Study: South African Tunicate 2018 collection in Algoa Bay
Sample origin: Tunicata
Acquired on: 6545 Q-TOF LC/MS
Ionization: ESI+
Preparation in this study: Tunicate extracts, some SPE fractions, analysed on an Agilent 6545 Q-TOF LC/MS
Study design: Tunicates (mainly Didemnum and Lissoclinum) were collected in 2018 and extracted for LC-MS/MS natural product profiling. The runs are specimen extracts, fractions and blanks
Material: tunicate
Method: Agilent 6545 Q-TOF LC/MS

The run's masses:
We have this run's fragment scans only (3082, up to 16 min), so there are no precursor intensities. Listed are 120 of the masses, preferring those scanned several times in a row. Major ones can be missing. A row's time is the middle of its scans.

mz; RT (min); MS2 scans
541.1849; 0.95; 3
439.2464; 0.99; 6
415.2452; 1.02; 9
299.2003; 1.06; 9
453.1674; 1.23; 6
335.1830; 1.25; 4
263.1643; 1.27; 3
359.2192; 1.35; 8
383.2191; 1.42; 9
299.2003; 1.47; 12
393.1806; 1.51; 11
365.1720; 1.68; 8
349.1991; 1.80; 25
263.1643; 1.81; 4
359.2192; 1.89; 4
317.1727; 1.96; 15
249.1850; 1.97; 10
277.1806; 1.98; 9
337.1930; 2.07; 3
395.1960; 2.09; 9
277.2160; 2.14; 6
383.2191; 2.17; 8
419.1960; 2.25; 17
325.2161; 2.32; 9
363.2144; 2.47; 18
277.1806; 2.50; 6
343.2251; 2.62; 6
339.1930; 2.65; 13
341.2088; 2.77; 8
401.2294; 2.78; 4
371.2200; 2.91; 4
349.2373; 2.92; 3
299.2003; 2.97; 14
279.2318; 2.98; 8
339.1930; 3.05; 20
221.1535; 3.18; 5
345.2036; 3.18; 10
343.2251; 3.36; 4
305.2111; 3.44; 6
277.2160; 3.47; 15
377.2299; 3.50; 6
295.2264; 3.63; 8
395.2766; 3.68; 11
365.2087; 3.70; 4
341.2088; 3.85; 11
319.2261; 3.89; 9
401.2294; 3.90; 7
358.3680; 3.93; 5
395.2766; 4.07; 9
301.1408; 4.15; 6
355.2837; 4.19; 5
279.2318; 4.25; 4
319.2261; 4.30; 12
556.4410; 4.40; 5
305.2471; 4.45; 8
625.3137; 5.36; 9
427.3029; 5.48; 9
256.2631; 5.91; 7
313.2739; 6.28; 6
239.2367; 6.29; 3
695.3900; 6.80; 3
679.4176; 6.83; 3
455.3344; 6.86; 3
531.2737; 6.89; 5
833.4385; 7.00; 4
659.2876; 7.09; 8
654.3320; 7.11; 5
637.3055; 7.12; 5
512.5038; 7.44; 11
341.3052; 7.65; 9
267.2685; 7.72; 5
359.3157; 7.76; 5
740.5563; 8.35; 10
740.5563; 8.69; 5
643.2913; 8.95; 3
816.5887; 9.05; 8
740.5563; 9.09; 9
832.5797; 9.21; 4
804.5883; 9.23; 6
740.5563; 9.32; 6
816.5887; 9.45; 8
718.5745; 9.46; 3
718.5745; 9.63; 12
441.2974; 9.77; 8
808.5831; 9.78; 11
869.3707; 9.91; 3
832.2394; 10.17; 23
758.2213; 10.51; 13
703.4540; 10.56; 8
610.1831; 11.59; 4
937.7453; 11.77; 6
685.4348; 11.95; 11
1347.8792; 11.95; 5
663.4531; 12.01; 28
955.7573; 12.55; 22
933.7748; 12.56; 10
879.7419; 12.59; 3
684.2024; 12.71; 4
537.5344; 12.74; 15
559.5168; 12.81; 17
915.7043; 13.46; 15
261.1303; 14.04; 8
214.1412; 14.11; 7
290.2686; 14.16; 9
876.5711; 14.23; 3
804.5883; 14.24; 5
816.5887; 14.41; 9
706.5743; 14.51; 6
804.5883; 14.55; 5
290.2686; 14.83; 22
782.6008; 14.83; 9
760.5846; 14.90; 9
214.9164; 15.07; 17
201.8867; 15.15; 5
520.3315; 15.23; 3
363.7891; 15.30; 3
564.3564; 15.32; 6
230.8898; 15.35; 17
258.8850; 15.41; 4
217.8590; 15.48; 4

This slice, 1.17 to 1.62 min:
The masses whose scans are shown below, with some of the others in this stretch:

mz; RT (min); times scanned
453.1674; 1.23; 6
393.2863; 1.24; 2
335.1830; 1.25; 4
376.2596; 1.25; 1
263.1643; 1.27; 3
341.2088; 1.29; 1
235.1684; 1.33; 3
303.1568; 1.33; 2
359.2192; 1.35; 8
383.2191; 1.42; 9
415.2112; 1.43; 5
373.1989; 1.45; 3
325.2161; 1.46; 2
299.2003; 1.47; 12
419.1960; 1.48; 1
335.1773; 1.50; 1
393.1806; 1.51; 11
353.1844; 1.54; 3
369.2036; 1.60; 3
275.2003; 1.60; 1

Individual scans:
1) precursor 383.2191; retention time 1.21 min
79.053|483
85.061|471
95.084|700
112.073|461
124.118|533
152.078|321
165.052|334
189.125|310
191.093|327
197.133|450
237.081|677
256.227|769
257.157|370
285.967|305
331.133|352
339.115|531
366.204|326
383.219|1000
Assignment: No confident match or formula.

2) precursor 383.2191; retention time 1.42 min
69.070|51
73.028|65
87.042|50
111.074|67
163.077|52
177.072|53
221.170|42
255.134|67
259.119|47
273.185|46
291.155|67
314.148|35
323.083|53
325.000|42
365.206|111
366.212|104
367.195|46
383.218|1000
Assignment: Ion formula probably C22H32NaO4+.

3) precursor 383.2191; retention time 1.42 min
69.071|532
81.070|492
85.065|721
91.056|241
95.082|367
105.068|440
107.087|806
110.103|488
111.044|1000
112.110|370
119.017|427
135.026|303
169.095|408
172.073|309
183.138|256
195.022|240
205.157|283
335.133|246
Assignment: Ion formula probably C22H32NaO4+.

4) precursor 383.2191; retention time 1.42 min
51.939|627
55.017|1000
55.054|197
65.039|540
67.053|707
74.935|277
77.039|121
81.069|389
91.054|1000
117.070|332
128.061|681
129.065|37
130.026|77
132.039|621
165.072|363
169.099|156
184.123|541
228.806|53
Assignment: Ion formula probably C22H32NaO4+.
Fragment ions: 55.017 C3H3O+ | 55.054 C4H7+ | 65.039 C5H5+ | 77.039 C6H5+ | 81.069 C6H9+ | 91.054 C7H7+ | 117.070 C9H9+

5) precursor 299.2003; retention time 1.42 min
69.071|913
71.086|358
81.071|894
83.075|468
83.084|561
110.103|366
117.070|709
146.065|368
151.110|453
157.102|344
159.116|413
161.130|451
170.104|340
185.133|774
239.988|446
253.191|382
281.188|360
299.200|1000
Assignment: Ion formula C20H27O2+; adduct and structure open.

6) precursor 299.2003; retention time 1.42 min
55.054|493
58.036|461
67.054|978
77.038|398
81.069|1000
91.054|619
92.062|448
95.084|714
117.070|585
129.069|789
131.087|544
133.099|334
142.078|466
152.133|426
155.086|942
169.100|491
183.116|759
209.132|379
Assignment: Ion formula C20H27O2+; adduct and structure open.
Fragment ions: 55.054 C4H7+ | 67.054 C5H7+ | 77.038 C6H5+ | 81.069 C6H9+ | 91.054 C7H7+ | 92.062 C7H8+• | 117.070 C9H9+ | 142.078 C11H10+• | 155.086 C12H11+ | 169.100 C13H13+ | 183.116 C14H15+ | 209.132 C16H17+

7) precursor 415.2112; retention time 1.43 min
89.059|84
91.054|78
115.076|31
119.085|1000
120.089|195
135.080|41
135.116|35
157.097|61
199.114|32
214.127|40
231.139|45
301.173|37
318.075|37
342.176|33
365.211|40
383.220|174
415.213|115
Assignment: Ion formula C24H31O6+; adduct and structure open.
Fragment ions: 91.054 C7H7+ | 119.085 C9H11+ | 135.080 C9H11O+ | 415.213 C24H31O6+ (precursor)

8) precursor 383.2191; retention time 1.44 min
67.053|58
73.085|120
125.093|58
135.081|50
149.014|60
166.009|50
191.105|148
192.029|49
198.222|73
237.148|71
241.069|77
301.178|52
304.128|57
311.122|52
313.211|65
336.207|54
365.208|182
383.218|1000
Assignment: Ion formula probably C22H32NaO4+.

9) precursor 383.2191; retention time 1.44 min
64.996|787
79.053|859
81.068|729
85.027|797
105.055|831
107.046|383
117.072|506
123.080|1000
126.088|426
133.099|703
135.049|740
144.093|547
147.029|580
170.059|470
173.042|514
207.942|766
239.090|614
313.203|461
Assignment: Likely formula C22H32O4 ([M+Na]+, ion C22H32NaO4+).

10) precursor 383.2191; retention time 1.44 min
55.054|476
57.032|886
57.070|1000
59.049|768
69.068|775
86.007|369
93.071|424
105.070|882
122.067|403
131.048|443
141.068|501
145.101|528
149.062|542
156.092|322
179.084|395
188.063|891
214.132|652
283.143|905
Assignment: Likely formula C22H32O4 ([M+Na]+, ion C22H32NaO4+).

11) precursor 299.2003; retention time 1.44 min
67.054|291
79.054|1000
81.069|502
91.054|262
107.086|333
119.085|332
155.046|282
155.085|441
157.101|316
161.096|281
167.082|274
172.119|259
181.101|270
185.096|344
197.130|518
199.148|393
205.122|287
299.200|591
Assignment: Ion formula C20H27O2+; adduct and structure open.
Fragment ions: 67.054 C5H7+ | 79.054 C6H7+ | 81.069 C6H9+ | 91.054 C7H7+ | 107.086 C8H11+ | 119.085 C9H11+ | 155.085 C12H11+ | 157.101 C12H13+ | 161.096 C11H13O+ | 181.101 C14H13+ | 185.096 C13H13O+ | 199.148 C15H19+ | 205.122 C13H17O2+ | 299.200 C20H27O2+ (precursor)

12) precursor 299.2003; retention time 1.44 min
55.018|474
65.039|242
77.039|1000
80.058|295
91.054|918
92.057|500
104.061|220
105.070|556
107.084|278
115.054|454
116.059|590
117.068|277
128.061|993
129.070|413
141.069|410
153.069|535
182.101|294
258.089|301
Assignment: Ion formula C20H27O2+; adduct and structure open.
Ranked candidates for C20H26O2 [M+H]+: 32% Norethynodrel, C#CC1(O)CCC2C3CCC4=C(CCC(=O)C4)C3CCC21C | 6% C#CC1CC2C3CCC4=C(CCC(=O)C4)C3CCC2(C)C1O | 4% Norethindrone, C#CC1(O)CCC2C3CCC4=CC(=O)CCC4C3CCC21C | 58% other
Fragment ions: 55.018 C3H3O+ | 65.039 C5H5+ | 77.039 C6H5+ | 91.054 C7H7+ | 105.070 C8H9+ | 115.054 C9H7+ | 128.061 C10H8+• | 129.070 C10H9+ | 141.069 C11H9+ | 153.069 C12H9+

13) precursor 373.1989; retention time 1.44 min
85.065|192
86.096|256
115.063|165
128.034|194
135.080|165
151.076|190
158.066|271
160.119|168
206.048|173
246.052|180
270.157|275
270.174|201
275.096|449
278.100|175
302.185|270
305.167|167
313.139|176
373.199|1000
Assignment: Low-mass fragments fit 128.034 C5H6NO3+, 86.096 C5H12N+.

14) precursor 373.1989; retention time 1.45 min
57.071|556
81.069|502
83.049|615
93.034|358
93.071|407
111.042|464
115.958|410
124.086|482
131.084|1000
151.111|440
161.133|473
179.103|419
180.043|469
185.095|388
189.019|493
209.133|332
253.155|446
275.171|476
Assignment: Ion formula C20H30NaO5+; adduct and structure open.

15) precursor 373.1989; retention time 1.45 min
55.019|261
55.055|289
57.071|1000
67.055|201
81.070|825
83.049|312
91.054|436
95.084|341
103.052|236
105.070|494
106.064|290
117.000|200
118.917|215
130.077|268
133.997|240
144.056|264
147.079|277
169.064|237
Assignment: Ion formula probably C20H30NaO5+.
Fragment ions: 55.019 C3H3O+ | 55.055 C4H7+ | 67.055 C5H7+ | 81.070 C6H9+ | 83.049 C5H7O+ | 91.054 C7H7+ | 105.070 C8H9+ | 130.077 C10H10+• | 133.997 C5H3NaO3+• | 144.056 C10H8O+• | 169.064 C12H9O+

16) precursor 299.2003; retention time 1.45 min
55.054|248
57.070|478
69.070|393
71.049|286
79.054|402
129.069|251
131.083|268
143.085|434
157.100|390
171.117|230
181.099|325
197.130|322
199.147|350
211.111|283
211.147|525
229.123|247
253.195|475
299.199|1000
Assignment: Ion formula C20H27O2+; adduct and structure open.
Fragment ions: 55.054 C4H7+ | 57.070 C4H9+ | 69.070 C5H9+ | 71.049 C4H7O+ | 79.054 C6H7+ | 129.069 C10H9+ | 143.085 C11H11+ | 171.117 C13H15+ | 199.147 C15H19+ | 211.111 C15H15O+ | 229.123 C15H17O2+ | 253.195 C19H25+ | 299.199 C20H27O2+ (precursor)

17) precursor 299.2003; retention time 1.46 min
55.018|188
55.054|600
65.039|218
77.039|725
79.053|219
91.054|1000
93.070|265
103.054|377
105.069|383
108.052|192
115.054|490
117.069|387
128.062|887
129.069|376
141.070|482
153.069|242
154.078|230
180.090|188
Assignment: Ion formula C20H27O2+; adduct and structure open.
Fragment ions: 55.018 C3H3O+ | 55.054 C4H7+ | 65.039 C5H5+ | 77.039 C6H5+ | 79.053 C6H7+ | 91.054 C7H7+ | 93.070 C7H9+ | 103.054 C8H7+ | 105.069 C8H9+ | 115.054 C9H7+ | 117.069 C9H9+ | 128.062 C10H8+• | 129.069 C10H9+ | 141.070 C11H9+ | 153.069 C12H9+ | 154.078 C12H10+•

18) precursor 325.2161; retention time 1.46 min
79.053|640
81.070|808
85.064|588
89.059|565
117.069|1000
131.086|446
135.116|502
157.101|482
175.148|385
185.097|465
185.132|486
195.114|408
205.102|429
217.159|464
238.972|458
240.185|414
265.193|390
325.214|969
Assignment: Ion formula probably C22H29O2+.

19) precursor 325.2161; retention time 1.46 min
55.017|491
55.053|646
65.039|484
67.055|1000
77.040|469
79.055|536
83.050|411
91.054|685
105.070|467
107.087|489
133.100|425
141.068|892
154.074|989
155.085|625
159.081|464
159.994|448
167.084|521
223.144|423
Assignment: Ion formula C22H29O2+; adduct and structure open.

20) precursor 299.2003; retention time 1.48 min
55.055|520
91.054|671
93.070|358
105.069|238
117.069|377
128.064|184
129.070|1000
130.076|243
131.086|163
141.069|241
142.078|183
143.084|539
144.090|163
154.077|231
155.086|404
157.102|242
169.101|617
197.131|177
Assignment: Ion formula C20H27O2+; adduct and structure open.
Fragment ions: 55.055 C4H7+ | 91.054 C7H7+ | 93.070 C7H9+ | 105.069 C8H9+ | 117.069 C9H9+ | 129.070 C10H9+ | 131.086 C10H11+ | 141.069 C11H9+ | 142.078 C11H10+• | 154.077 C12H10+• | 155.086 C12H11+ | 157.102 C12H13+ | 169.101 C13H13+ | 197.131 C15H17+

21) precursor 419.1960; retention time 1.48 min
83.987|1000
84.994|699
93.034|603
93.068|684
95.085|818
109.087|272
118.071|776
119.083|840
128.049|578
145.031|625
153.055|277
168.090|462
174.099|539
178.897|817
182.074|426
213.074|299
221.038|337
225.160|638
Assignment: Low-mass fragments fit 153.055 C8H9O3+, 128.049 C9H6N+, 95.085 C7H11+, 93.034 C6H5O+.

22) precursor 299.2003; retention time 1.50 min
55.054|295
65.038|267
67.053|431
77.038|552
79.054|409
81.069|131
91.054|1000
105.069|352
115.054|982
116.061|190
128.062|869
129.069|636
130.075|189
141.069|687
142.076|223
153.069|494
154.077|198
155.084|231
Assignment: Ion formula C20H27O2+; adduct and structure open.
Fragment ions: 55.054 C4H7+ | 65.038 C5H5+ | 67.053 C5H7+ | 77.038 C6H5+ | 79.054 C6H7+ | 91.054 C7H7+ | 105.069 C8H9+ | 115.054 C9H7+ | 128.062 C10H8+• | 129.069 C10H9+ | 141.069 C11H9+ | 153.069 C12H9+ | 154.077 C12H10+•

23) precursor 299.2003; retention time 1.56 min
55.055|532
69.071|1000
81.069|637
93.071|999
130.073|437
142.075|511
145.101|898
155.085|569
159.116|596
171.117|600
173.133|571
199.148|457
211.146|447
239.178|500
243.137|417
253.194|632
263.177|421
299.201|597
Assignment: Ion formula C20H27O2+; adduct and structure open.
Fragment ions: 55.055 C4H7+ | 69.071 C5H9+ | 81.069 C6H9+ | 145.101 C11H13+ | 155.085 C12H11+ | 159.116 C12H15+ | 171.117 C13H15+ | 173.133 C13H17+ | 199.148 C15H19+ | 239.178 C18H23+ | 243.137 C16H19O2+ | 253.194 C19H25+ | 299.201 C20H27O2+ (precursor)

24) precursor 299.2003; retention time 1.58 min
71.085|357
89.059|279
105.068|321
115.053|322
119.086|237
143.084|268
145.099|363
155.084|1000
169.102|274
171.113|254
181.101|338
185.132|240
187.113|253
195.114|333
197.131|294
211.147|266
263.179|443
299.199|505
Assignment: Ion formula C20H27O2+; adduct and structure open.

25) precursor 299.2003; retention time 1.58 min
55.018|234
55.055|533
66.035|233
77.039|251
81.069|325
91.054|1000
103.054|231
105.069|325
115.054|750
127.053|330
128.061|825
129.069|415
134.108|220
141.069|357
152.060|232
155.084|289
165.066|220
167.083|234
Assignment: Ion formula C20H27O2+; adduct and structure open. This scan alone may not settle the call.
Fragment ions: 55.018 C3H3O+ | 55.055 C4H7+ | 77.039 C6H5+ | 81.069 C6H9+ | 91.054 C7H7+ | 103.054 C8H7+ | 105.069 C8H9+ | 115.054 C9H7+ | 127.053 C10H7+ | 129.069 C10H9+

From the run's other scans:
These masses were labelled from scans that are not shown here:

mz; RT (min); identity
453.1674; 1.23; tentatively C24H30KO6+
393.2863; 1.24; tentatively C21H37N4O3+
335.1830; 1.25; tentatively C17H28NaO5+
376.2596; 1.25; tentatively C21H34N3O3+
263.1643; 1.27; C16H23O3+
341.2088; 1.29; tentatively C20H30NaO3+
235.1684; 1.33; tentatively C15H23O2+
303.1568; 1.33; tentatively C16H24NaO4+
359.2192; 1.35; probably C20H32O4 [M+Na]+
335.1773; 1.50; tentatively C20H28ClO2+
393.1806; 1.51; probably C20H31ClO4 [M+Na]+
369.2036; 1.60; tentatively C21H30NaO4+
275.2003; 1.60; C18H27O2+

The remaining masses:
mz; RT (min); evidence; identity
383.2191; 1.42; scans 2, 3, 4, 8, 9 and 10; probably C22H32O4 [M+Na]+
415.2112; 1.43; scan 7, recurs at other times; C24H31O6+ (perhaps background, or a peak's tail)
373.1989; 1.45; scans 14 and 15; probably C20H30NaO5+
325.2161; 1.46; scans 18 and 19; tentatively C22H29O2+
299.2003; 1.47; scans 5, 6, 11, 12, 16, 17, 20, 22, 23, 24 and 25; probably C20H27O2+
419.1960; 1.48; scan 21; not assigned
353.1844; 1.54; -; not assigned